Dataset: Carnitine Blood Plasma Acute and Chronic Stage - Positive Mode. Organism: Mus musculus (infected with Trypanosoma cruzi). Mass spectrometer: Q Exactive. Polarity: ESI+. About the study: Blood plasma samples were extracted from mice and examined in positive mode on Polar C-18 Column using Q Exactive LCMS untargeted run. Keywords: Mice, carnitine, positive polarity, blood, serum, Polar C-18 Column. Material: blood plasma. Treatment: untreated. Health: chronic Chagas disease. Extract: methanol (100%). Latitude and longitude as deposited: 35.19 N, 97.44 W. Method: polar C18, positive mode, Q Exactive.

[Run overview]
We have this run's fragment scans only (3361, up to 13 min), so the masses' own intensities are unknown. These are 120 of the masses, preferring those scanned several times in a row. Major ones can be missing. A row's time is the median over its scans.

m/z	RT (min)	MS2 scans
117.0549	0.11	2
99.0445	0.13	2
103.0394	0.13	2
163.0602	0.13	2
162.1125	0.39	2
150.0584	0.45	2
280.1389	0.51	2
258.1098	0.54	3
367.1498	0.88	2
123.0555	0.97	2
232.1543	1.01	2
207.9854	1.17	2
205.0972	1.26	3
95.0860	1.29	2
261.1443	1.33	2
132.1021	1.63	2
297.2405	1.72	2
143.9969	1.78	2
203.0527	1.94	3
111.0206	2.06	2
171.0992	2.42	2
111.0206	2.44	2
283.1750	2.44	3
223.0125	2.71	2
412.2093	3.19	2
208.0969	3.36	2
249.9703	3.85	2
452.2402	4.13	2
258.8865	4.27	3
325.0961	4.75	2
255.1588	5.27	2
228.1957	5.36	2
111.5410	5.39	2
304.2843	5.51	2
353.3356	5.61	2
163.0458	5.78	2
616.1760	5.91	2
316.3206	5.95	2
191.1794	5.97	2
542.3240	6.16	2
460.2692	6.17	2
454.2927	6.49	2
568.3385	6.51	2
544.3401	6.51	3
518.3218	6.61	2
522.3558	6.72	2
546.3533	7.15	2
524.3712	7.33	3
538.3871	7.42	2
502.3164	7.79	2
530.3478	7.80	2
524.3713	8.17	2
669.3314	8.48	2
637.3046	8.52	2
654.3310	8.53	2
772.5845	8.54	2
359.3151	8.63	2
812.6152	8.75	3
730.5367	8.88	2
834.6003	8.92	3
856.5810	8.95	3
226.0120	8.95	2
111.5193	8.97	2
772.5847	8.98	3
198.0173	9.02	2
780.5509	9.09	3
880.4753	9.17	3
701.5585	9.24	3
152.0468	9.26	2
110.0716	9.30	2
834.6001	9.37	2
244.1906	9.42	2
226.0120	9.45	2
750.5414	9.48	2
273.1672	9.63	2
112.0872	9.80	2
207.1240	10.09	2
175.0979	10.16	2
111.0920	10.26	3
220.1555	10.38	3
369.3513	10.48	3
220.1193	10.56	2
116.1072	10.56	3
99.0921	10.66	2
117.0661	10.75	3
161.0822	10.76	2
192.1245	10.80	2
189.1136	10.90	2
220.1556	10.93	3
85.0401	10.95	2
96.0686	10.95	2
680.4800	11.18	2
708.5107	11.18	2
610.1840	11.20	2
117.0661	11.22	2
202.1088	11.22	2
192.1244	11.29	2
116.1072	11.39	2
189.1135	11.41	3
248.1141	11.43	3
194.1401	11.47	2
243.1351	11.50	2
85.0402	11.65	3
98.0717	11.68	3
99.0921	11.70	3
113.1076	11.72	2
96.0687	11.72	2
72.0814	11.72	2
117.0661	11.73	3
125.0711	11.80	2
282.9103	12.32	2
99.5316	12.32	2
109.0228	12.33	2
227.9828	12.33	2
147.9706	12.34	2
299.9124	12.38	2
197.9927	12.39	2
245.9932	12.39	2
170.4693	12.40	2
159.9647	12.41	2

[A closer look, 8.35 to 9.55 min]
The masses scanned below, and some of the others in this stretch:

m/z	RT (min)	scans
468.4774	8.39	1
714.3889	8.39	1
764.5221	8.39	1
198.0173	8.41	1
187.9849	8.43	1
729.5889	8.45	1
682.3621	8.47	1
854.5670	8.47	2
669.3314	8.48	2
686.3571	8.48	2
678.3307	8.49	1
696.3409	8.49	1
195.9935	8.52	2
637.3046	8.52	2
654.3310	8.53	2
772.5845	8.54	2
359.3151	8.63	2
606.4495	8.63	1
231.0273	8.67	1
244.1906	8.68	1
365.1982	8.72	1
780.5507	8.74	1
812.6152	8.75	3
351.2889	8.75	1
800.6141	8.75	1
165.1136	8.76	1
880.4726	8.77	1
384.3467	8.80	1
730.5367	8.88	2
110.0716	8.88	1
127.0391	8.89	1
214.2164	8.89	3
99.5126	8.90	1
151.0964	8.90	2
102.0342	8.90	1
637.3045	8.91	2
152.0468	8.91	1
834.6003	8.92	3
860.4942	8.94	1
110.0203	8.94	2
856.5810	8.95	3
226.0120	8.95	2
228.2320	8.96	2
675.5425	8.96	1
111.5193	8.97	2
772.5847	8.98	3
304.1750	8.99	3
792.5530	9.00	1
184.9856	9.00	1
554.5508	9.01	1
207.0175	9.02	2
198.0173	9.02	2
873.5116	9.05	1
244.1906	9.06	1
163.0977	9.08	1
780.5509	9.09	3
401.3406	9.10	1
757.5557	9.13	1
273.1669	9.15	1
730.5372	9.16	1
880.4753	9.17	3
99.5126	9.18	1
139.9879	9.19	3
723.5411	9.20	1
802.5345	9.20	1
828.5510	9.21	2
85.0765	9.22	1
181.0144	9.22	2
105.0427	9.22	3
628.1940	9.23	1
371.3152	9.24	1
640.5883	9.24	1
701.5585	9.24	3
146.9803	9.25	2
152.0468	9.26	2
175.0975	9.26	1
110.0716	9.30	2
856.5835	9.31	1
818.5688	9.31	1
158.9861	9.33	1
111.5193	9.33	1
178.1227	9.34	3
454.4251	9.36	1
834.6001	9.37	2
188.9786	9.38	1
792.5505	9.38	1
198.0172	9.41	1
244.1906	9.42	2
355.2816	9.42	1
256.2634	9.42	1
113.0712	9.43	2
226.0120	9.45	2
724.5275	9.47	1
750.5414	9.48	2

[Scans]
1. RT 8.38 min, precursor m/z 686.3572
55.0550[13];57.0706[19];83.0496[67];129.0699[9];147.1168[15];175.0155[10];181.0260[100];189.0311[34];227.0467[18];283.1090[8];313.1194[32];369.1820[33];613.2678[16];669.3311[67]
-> Ion C34H58NO9P2+, likely [M+NH4]+ of C34H54O9P2; structure open. (p = 0.76).
Peaks: 669.3311 C34H55O9P2+ loss of NH3 | 613.2678 C30H47O9P2+ loss of C4H11N | 369.1820 C19H30O5P+ | 313.1194 C15H22O5P+ | 283.1090 C14H20O4P+ | 227.0467 C10H12O4P+ | 189.0311 C7H10O4P+ | 181.0260 C5H10O5P+ | 175.0155 C6H8O4P+ | 147.1168 C11H15+ | 129.0699 C10H9+ | 83.0496 C5H7O+ | 57.0706 C4H9+ | 55.0550 C4H7+

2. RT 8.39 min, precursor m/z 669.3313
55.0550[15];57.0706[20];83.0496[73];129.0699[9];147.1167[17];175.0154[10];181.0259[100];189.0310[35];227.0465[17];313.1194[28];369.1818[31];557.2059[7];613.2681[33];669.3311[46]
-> Elutes with scan 1, and together they fit one molecule, C34H54O9P2, as [M+NH4]+ there and [M+H]+ here. The ion is then C34H55O9P2+.
Peaks: 669.3311 C34H55O9P2+ precursor | 613.2681 C30H47O9P2+ loss of C4H8 | 557.2059 C26H39O9P2+ | 369.1818 C19H30O5P+ | 313.1194 C15H22O5P+ | 227.0465 C10H12O4P+ | 189.0310 C7H10O4P+ | 181.0259 C5H10O5P+ | 175.0154 C6H8O4P+ | 147.1167 C11H15+ | 129.0699 C10H9+ | 83.0496 C5H7O+ | 57.0706 C4H9+ | 55.0550 C4H7+
Possible structures for C34H54O9P2 [M+H]+ (probability): COP(=O)(OCC1(CO)COP(=O)(Oc2ccc(C(C)(C)C)cc2C(C)(C)C)OC1)Oc1ccc(C(C)(C)C)cc1C(C)(C)C (in silico), p=0.19 | other, p=0.81

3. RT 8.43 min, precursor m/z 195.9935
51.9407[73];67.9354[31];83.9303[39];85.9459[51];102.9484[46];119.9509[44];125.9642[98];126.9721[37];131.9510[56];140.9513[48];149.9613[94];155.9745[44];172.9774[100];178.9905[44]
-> Likely inorganic or metal-containing ion. (p = 0.80)

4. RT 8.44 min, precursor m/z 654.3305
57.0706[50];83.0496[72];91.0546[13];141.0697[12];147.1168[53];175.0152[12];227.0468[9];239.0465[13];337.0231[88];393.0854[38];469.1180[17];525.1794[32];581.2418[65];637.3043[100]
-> [M+NH4]+ of C33H50O8P2; best candidate, uncertain: CC(C)(C)c1ccc(OP2(=O)OCC3(CO2)COP(=O)(Oc2ccc(C(C)(C)C)cc2C(C)(C)C)OC3)c(C(C)(C)C)c1. (p = 0.51).
Peaks: 637.3043 C33H51O8P2+ loss of NH3 | 581.2418 C29H43O8P2+ loss of C4H11N | 525.1794 C25H35O8P2+ | 469.1180 C21H27O8P2+ | 239.0465 C11H12O4P+ | 227.0468 C10H12O4P+ | 175.0152 C6H8O4P+ | 147.1168 C11H15+ | 141.0697 C11H9+ | 91.0546 C7H7+ | 83.0496 C5H7O+ | 57.0706 C4H9+
Possible structures for C33H50O8P2 [M+NH4]+ (probability): CC(C)(C)c1ccc(OP2(=O)OCC3(CO2)COP(=O)(Oc2ccc(C(C)(C)C)cc2C(C)(C)C)OC3)c(C(C)(C)C)c1, p=0.51 | other, p=0.49

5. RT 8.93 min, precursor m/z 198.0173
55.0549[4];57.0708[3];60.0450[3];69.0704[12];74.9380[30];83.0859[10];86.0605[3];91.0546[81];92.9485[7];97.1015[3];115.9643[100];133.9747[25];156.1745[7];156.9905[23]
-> Formula: undetermined. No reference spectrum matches.

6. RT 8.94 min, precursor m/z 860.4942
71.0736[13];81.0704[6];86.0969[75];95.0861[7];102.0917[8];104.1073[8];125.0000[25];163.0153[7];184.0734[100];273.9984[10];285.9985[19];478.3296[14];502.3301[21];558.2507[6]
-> Small ions: 104.1073 C5H14NO+, 102.0917 C5H12NO+, 95.0861 C7H11+, 86.0969 C5H12N+, 81.0704 C6H9+. Formula: undetermined. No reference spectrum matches.

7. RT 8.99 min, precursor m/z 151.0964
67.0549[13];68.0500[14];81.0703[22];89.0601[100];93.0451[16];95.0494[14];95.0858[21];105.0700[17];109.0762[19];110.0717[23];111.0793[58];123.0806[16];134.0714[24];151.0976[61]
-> Precursor loses NH3 to 134.0714. Small ions: 134.0714 C7H8N3+, 110.0717 C5H8N3+, 109.0762 C6H9N2+, 93.0451 C5H5N2+, 89.0601 C4H9O2+, 68.0500 C4H6N+. Possible markers: 110.0717 (histidine immonium), 89.0601 (polyethylene glycol unit). Formula: undetermined. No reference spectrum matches.

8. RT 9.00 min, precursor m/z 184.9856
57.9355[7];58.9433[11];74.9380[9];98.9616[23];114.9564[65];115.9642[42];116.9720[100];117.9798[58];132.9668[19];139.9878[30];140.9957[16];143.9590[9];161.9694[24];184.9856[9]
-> Likely inorganic or metal-containing ion. (p = 0.80)

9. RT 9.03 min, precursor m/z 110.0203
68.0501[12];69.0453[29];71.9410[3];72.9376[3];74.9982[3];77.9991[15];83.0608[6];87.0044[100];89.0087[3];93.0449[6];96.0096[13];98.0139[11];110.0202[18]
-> Formula: undetermined. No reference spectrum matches.

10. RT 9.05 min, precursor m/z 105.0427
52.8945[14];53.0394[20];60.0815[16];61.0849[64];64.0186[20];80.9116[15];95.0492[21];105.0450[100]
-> Ion formula probably C6H5N2+.

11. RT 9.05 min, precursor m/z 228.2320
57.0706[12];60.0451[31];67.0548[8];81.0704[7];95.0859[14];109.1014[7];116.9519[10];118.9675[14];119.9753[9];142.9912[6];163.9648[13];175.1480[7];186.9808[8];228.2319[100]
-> Ion C14H30NO+, likely [M+H]+ of C14H29NO; structure open. (p = 0.86).
Peaks: 228.2319 C14H30NO+ precursor | 109.1014 C8H13+ | 95.0859 C7H11+ | 81.0704 C6H9+ | 67.0548 C5H7+ | 60.0451 C2H6NO+ | 57.0706 C4H9+
Possible structures for C14H29NO [M+H]+ (probability): Tetradecanamide, CCCCCCCCCCCCCC(N)=O, p=0.15 | N-dodecylacetamide, CCCCCCCCCCCCNC(C)=O, p=0.07 | other, p=0.78

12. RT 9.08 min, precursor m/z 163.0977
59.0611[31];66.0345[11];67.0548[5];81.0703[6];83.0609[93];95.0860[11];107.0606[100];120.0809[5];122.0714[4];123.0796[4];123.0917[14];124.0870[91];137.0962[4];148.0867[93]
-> Ion C8H11N4+, likely [M+H]+ of C8H10N4; structure open. (p = 0.75).
Peaks: 124.0870 C6H10N3+ loss of C2HN | 123.0917 C7H11N2+ loss of CN2 | 122.0714 C6H8N3+ loss of C2H3N | 107.0606 C6H7N2+ loss of C2H4N2 | 83.0609 C4H7N2+ loss of C4H4N2 | 81.0703 C6H9+ loss of C2H2N4 | 67.0548 C5H7+ loss of C3H4N4 | 66.0345 C4H4N+ loss of C4H7N3 | 59.0611 C2H7N2+

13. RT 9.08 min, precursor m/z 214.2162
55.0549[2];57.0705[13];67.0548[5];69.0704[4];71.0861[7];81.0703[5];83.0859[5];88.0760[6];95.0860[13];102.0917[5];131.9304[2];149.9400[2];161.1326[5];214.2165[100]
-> Ion C13H28NO+, likely [M+H]+ of C13H27NO; structure open. (p = 0.89).
Peaks: 214.2165 C13H28NO+ precursor | 102.0917 C5H12NO+ | 95.0860 C7H11+ | 88.0760 C4H10NO+ | 83.0859 C6H11+ | 81.0703 C6H9+ | 71.0861 C5H11+ | 69.0704 C5H9+ | 67.0548 C5H7+ | 57.0705 C4H9+ | 55.0549 C4H7+
Possible structures for C13H27NO [M+H]+ (probability): N,N-dimethylundecanamide, CCCCCCCCCCC(=O)N(C)C, p=0.09 | N-methyldodecanamide, CCCCCCCCCCCC(=O)NC, p=0.05 | Tridecanamide, CCCCCCCCCCCCC(N)=O, p=0.04 | N-ethylundecanamide, CCCCCCCCCCC(=O)NCC, p=0.03 | other, p=0.79

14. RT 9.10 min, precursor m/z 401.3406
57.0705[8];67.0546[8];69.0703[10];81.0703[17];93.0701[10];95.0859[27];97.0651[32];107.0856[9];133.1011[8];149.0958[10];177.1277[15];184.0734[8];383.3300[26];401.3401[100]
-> Likely 7-alpha-hydroxy-4-cholesten-3-one, CC(C)CCCC(C)C1CCC2C3C(O)CC4=CC(=O)CCC4(C)C3CCC12C or a close isomer (C27H44O2, [M+H]+). (p = 0.72). Likely class: Steroids and steroid derivatives.
Peaks: 401.3401 C27H45O2+ precursor | 177.1277 C12H17O+ | 149.0958 C10H13O+ | 133.1011 C10H13+ | 107.0856 C8H11+ | 97.0651 C6H9O+ | 95.0859 C7H11+ | 93.0701 C7H9+ | 81.0703 C6H9+ | 69.0703 C5H9+ | 67.0546 C5H7+ | 57.0705 C4H9+
Possible structures for C27H44O2 [M+H]+ (probability): 7-alpha-hydroxy-4-cholesten-3-one, CC(C)CCCC(C)C1CCC2C3C(O)CC4=CC(=O)CCC4(C)C3CCC12C, p=0.37 | CC(C)CCCC(C)C1CCC2C3CC(O)C4=CC(=O)CCC4(C)C3CCC12C, p=0.09 | alfacalcidol, C=C1C(=CC=C2CCCC3(C)C2CCC3C(C)CCCC(C)C)CC(O)CC1O, p=0.06 | CC(C)CCCC(C)C1CCC2C3CCC4=CC(=O)CC(O)C4(C)C3CCC12C, p=0.05 | C=C1CC(O)C(O)CC1=CC=C1CCCC2(C)C1CCC2C(C)CCCC(C)C, p=0.04 | other, p=0.39

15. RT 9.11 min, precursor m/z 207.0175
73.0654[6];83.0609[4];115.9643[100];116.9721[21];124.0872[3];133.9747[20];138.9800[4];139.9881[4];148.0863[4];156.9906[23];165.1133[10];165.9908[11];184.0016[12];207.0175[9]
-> Likely inorganic or metal-containing ion. (p = 0.80)

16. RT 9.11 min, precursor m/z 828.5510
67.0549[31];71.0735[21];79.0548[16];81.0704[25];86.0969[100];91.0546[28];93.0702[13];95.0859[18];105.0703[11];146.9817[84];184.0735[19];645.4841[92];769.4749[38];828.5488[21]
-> Ion C46H80NNaO8P+, likely [M+Na]+ of C46H80NO8P; structure open. (p = 0.83).
Peaks: 828.5488 C46H80NNaO8P+ precursor | 146.9817 C2H5NaO4P+ | 105.0703 C8H9+ | 95.0859 C7H11+ | 93.0702 C7H9+ | 91.0546 C7H7+ | 86.0969 C5H12N+ | 81.0704 C6H9+ | 79.0548 C6H7+ | 67.0549 C5H7+

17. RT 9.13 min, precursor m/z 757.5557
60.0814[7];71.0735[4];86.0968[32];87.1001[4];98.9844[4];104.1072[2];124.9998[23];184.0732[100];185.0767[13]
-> [M+H]+ of PC 34:3, C42H78NO8P. What was isolated is the M+1 isotope of that ion. (p = 0.92)

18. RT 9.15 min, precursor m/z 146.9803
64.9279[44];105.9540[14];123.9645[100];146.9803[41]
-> Likely inorganic or metal-containing ion. (p = 0.80)

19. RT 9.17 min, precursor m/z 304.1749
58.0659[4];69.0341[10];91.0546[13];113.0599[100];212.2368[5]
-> [M+NH4]+ of C14H22O6, probably C=C(C)C(=O)OCCOCCOCCOC(=O)C(=C)C. (p = 0.75). Likely class: Carboxylic acids and derivatives.
Peaks: 113.0599 C6H9O2+ (piece *CCOC(=O)C(=C)C) | 91.0546 C7H7+ | 69.0341 C4H5O+ (piece *C(=O)C(=C)C)
Possible structures for C14H22O6 [M+NH4]+ (probability): C=C(C)C(=O)OCCOCCOCCOC(=O)C(=C)C, p=0.75 | other, p=0.25

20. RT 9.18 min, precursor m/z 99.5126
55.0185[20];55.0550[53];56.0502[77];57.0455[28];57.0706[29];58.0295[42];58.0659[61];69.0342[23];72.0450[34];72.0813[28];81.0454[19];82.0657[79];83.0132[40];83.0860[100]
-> Formula: undetermined. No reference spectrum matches.

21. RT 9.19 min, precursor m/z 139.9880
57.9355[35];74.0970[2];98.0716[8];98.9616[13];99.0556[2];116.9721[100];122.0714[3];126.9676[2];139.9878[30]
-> Reads as nickel adduct ion (NiC4H6N2+). (p = 0.60)

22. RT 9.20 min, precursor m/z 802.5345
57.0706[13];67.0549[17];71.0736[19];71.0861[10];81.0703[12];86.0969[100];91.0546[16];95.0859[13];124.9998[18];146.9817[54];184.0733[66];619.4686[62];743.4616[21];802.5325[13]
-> The ion is C44H78NNaO8P+. (p = 0.97). Likely class: Glycerophospholipids.
Peaks: 802.5325 C44H78NNaO8P+ precursor | 743.4616 C41H69NaO8P+ loss of C3H9N | 146.9817 C2H5NaO4P+ | 95.0859 C7H11+ | 91.0546 C7H7+ | 86.0969 C5H12N+ | 81.0703 C6H9+ | 71.0861 C5H11+ | 67.0549 C5H7+ | 57.0706 C4H9+

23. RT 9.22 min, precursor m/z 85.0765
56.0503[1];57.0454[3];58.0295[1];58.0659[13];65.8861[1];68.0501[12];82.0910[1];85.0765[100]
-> Ion C4H9N2+, likely [M+H]+ of C4H8N2; structure open. (p = 0.70).
Peaks: 85.0765 C4H9N2+ precursor | 68.0501 C4H6N+ loss of NH3 | 58.0659 C3H8N+ loss of HCN | 57.0454 C2H5N2+ loss of C2H4 | 56.0503 C3H6N+ loss of CH3N
Possible structures for C4H8N2 [M+H]+ (probability): 4-aminobutanenitrile, N#CCCCN, p=0.11 | 2-methylpropane-1,3-diimine, CC(C=N)C=N, p=0.04 | other, p=0.85

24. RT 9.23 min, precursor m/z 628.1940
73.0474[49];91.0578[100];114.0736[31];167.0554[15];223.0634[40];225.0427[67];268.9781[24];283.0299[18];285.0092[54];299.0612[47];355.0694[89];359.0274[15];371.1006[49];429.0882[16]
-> Likely siloxane background ion. (p = 0.95)

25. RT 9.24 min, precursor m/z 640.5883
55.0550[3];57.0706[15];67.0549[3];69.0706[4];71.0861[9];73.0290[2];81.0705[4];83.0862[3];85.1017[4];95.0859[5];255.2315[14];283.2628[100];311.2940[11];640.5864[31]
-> Ion formula probably C39H78NO5+.
Peaks: 640.5864 C39H78NO5+ precursor | 311.2940 C20H39O2+ | 283.2628 C18H35O2+ | 255.2315 C16H31O2+ | 95.0859 C7H11+ | 71.0861 C5H11+ | 57.0706 C4H9+

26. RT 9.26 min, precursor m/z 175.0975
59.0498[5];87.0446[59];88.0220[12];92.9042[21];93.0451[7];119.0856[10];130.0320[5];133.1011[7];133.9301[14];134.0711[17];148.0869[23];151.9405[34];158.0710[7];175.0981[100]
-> The ion is C9H11N4+. A better scan would help confirm this.

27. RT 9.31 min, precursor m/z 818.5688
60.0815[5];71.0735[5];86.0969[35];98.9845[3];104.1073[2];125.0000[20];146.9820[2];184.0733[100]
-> The ion is C45H82NNaO8P+. (p = 0.97). Likely class: Glycerophospholipids.
Peaks: 86.0969 C5H12N+ | 60.0815 C3H10N+

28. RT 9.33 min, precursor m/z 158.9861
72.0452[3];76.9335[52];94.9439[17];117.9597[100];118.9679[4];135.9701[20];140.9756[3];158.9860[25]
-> Likely inorganic or metal-containing ion. (p = 0.80)

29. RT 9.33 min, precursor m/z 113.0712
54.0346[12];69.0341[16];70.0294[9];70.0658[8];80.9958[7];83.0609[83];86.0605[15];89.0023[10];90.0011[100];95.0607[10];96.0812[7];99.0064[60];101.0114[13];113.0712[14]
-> Ion formula probably C5H9N2O+.

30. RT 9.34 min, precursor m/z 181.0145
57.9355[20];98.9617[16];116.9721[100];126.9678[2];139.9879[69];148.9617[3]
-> Likely inorganic or metal-containing ion. (p = 0.80)

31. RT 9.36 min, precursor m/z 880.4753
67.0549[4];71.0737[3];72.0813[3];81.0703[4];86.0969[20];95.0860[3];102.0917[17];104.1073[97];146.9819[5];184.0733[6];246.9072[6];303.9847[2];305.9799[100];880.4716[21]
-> Small ions: 104.1073 C5H14NO+, 102.0917 C5H12NO+, 86.0969 C5H12N+. Possible markers: 104.1073 (choline). Formula: undetermined. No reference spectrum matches.

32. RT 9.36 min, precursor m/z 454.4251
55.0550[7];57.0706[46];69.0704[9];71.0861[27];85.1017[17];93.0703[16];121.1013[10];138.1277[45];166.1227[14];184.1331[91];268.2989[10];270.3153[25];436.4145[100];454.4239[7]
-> Likely 10-(octadecylamino)-10-oxodecanoic acid, CCCCCCCCCCCCCCCCCCNC(=O)CCCCCCCCC(=O)O or a close isomer (C28H55NO3, [M+H]+). (p = 0.74). Likely class: Fatty Acyls.
Peaks: 454.4239 C28H56NO3+ precursor | 436.4145 C28H54NO2+ loss of H2O | 270.3153 C18H40N+ | 184.1331 C10H18NO2+ | 166.1227 C10H16NO+ | 138.1277 C9H16N+ | 121.1013 C9H13+ | 93.0703 C7H9+ | 85.1017 C6H13+ | 71.0861 C5H11+ | 69.0704 C5H9+ | 57.0706 C4H9+ | 55.0550 C4H7+

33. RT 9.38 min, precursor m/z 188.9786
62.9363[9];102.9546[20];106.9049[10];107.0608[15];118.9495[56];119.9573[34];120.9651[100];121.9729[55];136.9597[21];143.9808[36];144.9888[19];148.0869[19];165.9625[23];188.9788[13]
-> Likely inorganic or metal-containing ion. (p = 0.80)

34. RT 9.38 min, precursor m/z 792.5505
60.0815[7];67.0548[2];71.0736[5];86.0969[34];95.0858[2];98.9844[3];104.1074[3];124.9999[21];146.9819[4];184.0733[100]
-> Ion formula probably C45H79NO8P+.
Peaks: 184.0733 C5H15NO4P+ | 124.9999 C2H6O4P+ | 86.0969 C5H12N+ | 60.0815 C3H10N+

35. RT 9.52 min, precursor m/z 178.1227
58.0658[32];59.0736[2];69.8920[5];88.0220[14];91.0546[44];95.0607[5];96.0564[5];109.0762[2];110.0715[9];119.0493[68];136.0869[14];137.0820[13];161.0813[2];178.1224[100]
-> The ion is C11H16NO+. (p = 1.00).
Peaks: 178.1224 C11H16NO+ precursor | 119.0493 C8H7O+ loss of C3H9N | 91.0546 C7H7+ loss of C4H9NO | 58.0658 C3H8N+
Possible structures for C11H16NO [M]+ (probability): trimethyl(phenacyl)azanium, C[N+](C)(C)CC(=O)c1ccccc1, p=0.45 | (4-formylphenyl)methyl-trimethylazanium, C[N+](C)(C)Cc1ccc(C=O)cc1, p=0.07 | trimethyl-(2-oxo-1-phenylethyl)azanium, C[N+](C)(C)C(C=O)c1ccccc1, p=0.04 | other, p=0.44

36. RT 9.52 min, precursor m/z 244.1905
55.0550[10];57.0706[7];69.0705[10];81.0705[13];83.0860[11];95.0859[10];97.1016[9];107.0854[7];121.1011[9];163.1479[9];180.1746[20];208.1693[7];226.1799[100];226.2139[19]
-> Ion C13H26NO3+, likely [M+H]+ of C13H25NO3; structure open. (p = 0.96).
Peaks: 226.1799 C13H24NO2+ loss of H2O | 208.1693 C13H22NO+ loss of 2 H2O | 180.1746 C12H22N+ loss of CH2O2 + H2O | 163.1479 C12H19+ | 121.1011 C9H13+ | 107.0854 C8H11+ | 97.1016 C7H13+ | 95.0859 C7H11+ | 83.0860 C6H11+ | 81.0705 C6H9+ | 69.0705 C5H9+ | 57.0706 C4H9+ | 55.0550 C4H7+
Possible structures for C13H25NO3 [M+H]+ (probability): 13-amino-13-oxotridecanoic acid, NC(=O)CCCCCCCCCCCC(=O)O (in silico), p=0.21 | other, p=0.79

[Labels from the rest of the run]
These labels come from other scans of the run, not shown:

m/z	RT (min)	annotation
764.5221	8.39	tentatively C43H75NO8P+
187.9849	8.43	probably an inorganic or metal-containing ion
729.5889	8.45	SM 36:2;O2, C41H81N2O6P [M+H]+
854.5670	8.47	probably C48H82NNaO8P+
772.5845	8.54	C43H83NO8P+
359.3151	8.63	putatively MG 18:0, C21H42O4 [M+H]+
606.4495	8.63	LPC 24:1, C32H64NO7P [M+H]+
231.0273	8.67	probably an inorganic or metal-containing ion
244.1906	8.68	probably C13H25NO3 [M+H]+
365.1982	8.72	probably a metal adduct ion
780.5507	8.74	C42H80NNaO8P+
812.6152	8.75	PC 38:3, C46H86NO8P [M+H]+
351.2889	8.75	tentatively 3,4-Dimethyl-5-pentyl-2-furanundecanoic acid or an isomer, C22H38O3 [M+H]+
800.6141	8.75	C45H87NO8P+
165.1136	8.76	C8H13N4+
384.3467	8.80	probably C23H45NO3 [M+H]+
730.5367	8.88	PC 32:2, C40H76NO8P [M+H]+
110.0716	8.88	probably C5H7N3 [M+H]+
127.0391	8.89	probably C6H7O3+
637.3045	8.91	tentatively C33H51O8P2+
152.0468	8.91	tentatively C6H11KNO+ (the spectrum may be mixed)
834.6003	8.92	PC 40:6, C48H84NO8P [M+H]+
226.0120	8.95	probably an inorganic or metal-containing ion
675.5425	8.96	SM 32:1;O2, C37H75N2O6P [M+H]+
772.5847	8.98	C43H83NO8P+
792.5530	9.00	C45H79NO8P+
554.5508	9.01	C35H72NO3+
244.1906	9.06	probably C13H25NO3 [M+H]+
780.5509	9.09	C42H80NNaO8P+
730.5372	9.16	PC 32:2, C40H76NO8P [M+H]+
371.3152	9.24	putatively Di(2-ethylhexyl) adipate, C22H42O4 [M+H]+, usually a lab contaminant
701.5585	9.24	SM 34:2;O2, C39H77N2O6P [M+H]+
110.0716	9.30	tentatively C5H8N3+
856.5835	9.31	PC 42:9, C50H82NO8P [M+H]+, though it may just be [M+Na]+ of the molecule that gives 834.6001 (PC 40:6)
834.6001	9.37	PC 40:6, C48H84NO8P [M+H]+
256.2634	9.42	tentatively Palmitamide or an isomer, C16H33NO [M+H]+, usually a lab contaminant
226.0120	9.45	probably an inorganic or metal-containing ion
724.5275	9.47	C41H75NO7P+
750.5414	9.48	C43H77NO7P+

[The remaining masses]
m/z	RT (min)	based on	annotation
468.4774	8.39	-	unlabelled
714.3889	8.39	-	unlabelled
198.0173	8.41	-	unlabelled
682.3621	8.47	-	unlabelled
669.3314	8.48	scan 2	probably C34H54O9P2 [M+H]+
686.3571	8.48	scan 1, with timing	probably [M+NH4]+ of the molecule that gives 669.3314 (C34H54O9P2)
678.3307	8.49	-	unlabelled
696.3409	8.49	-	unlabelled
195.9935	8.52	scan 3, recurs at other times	probably an inorganic or metal-containing ion (perhaps background, or a peak's tail)
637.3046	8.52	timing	probably [M+H]+ of the molecule that gives 654.3310 (C33H50O8P2), usually a lab contaminant
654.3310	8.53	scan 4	tentatively CC(C)(C)c1ccc(OP2(=O)OCC3(CO2)COP(=O)(Oc2ccc(C(C)(C)C)cc2C(C)(C)C)OC3)c(C(C)(C)C)c1, C33H50O8P2 [M+NH4]+, usually a lab contaminant
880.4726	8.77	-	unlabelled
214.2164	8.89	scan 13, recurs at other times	probably C13H27NO [M+H]+ (perhaps background, or a peak's tail)
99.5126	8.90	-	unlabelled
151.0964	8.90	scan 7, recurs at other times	unlabelled (perhaps background, or a peak's tail)
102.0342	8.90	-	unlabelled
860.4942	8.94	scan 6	unlabelled
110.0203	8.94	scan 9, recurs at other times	unlabelled (perhaps background, or a peak's tail)
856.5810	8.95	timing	probably [M+Na]+ of the molecule that gives 834.6003 (PC 40:6)
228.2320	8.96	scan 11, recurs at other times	probably C14H29NO [M+H]+ (perhaps background, or a peak's tail)
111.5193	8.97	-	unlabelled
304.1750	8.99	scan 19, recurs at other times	likely C=C(C)C(=O)OCCOCCOCCOC(=O)C(=C)C, C14H22O6 [M+NH4]+, usually a lab contaminant (perhaps background, or a peak's tail)
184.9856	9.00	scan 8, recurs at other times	probably an inorganic or metal-containing ion (perhaps background, or a peak's tail)
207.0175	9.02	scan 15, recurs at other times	probably an inorganic or metal-containing ion (perhaps background, or a peak's tail)
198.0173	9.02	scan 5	unlabelled
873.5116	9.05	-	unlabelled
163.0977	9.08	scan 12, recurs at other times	probably C8H10N4 [M+H]+ (perhaps background, or a peak's tail)
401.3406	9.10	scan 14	likely 7-alpha-hydroxy-4-cholesten-3-one or an isomer, C27H44O2 [M+H]+
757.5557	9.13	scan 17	perhaps an isotope peak of C42H79NO8P+
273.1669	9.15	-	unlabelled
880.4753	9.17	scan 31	unlabelled
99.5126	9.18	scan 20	unlabelled
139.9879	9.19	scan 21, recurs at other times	probably a nickel adduct ion (perhaps background, or a peak's tail)
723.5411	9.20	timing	probably [M+Na]+ of the molecule that gives 701.5585 (SM 34:2;O2)
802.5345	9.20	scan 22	C44H78NNaO8P+
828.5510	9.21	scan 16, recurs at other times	probably C46H80NO8P [M+Na]+ (perhaps background, or a peak's tail)
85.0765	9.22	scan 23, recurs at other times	probably C4H8N2 [M+H]+ (perhaps background, or a peak's tail)
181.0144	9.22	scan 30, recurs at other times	probably an inorganic or metal-containing ion (perhaps background, or a peak's tail)
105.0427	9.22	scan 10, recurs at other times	tentatively C6H5N2+ (perhaps background, or a peak's tail)
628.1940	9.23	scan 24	probably a siloxane background ion
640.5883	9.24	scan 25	tentatively C39H78NO5+
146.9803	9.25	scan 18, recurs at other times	probably an inorganic or metal-containing ion (perhaps background, or a peak's tail)
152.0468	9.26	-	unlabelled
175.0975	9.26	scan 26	probably C9H11N4+
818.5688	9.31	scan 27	C45H82NNaO8P+
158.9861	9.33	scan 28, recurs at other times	probably an inorganic or metal-containing ion (perhaps background, or a peak's tail)
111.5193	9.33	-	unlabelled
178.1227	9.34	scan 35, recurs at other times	C11H16NO+ (perhaps background, or a peak's tail)
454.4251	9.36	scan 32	likely 10-(octadecylamino)-10-oxodecanoic acid or an isomer, C28H55NO3 [M+H]+, usually a lab contaminant
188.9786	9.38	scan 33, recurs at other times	probably an inorganic or metal-containing ion (perhaps background, or a peak's tail)
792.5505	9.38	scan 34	tentatively C45H79NO8P+
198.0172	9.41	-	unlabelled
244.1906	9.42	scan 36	probably C13H25NO3 [M+H]+
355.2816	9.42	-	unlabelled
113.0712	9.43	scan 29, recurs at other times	tentatively C5H9N2O+ (perhaps background, or a peak's tail)

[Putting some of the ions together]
- At 8.48 min, 2 masses probably come from one molecule, C34H54O9P2: 669.3314 [M+H]+ and 686.3571 [M+NH4]+.
- At 8.53 min, 2 masses probably come from one molecule, tentatively CC(C)(C)c1ccc(OP2(=O)OCC3(CO2)COP(=O)(Oc2ccc(C(C)(C)C)cc2C(C)(C)C)OC3)c(C(C)(C)C)c1 (C33H50O8P2), usually a lab contaminant: 654.3310 [M+NH4]+ and 637.3046 [M+H]+.
- At 8.92 min, 2 masses probably come from one molecule, PC 40:6 (C48H84NO8P): 834.6003 [M+H]+ and 856.5810 [M+Na]+.
- At 9.24 min, 2 masses probably come from one molecule, SM 34:2;O2 (C39H77N2O6P): 701.5585 [M+H]+ and 723.5411 [M+Na]+.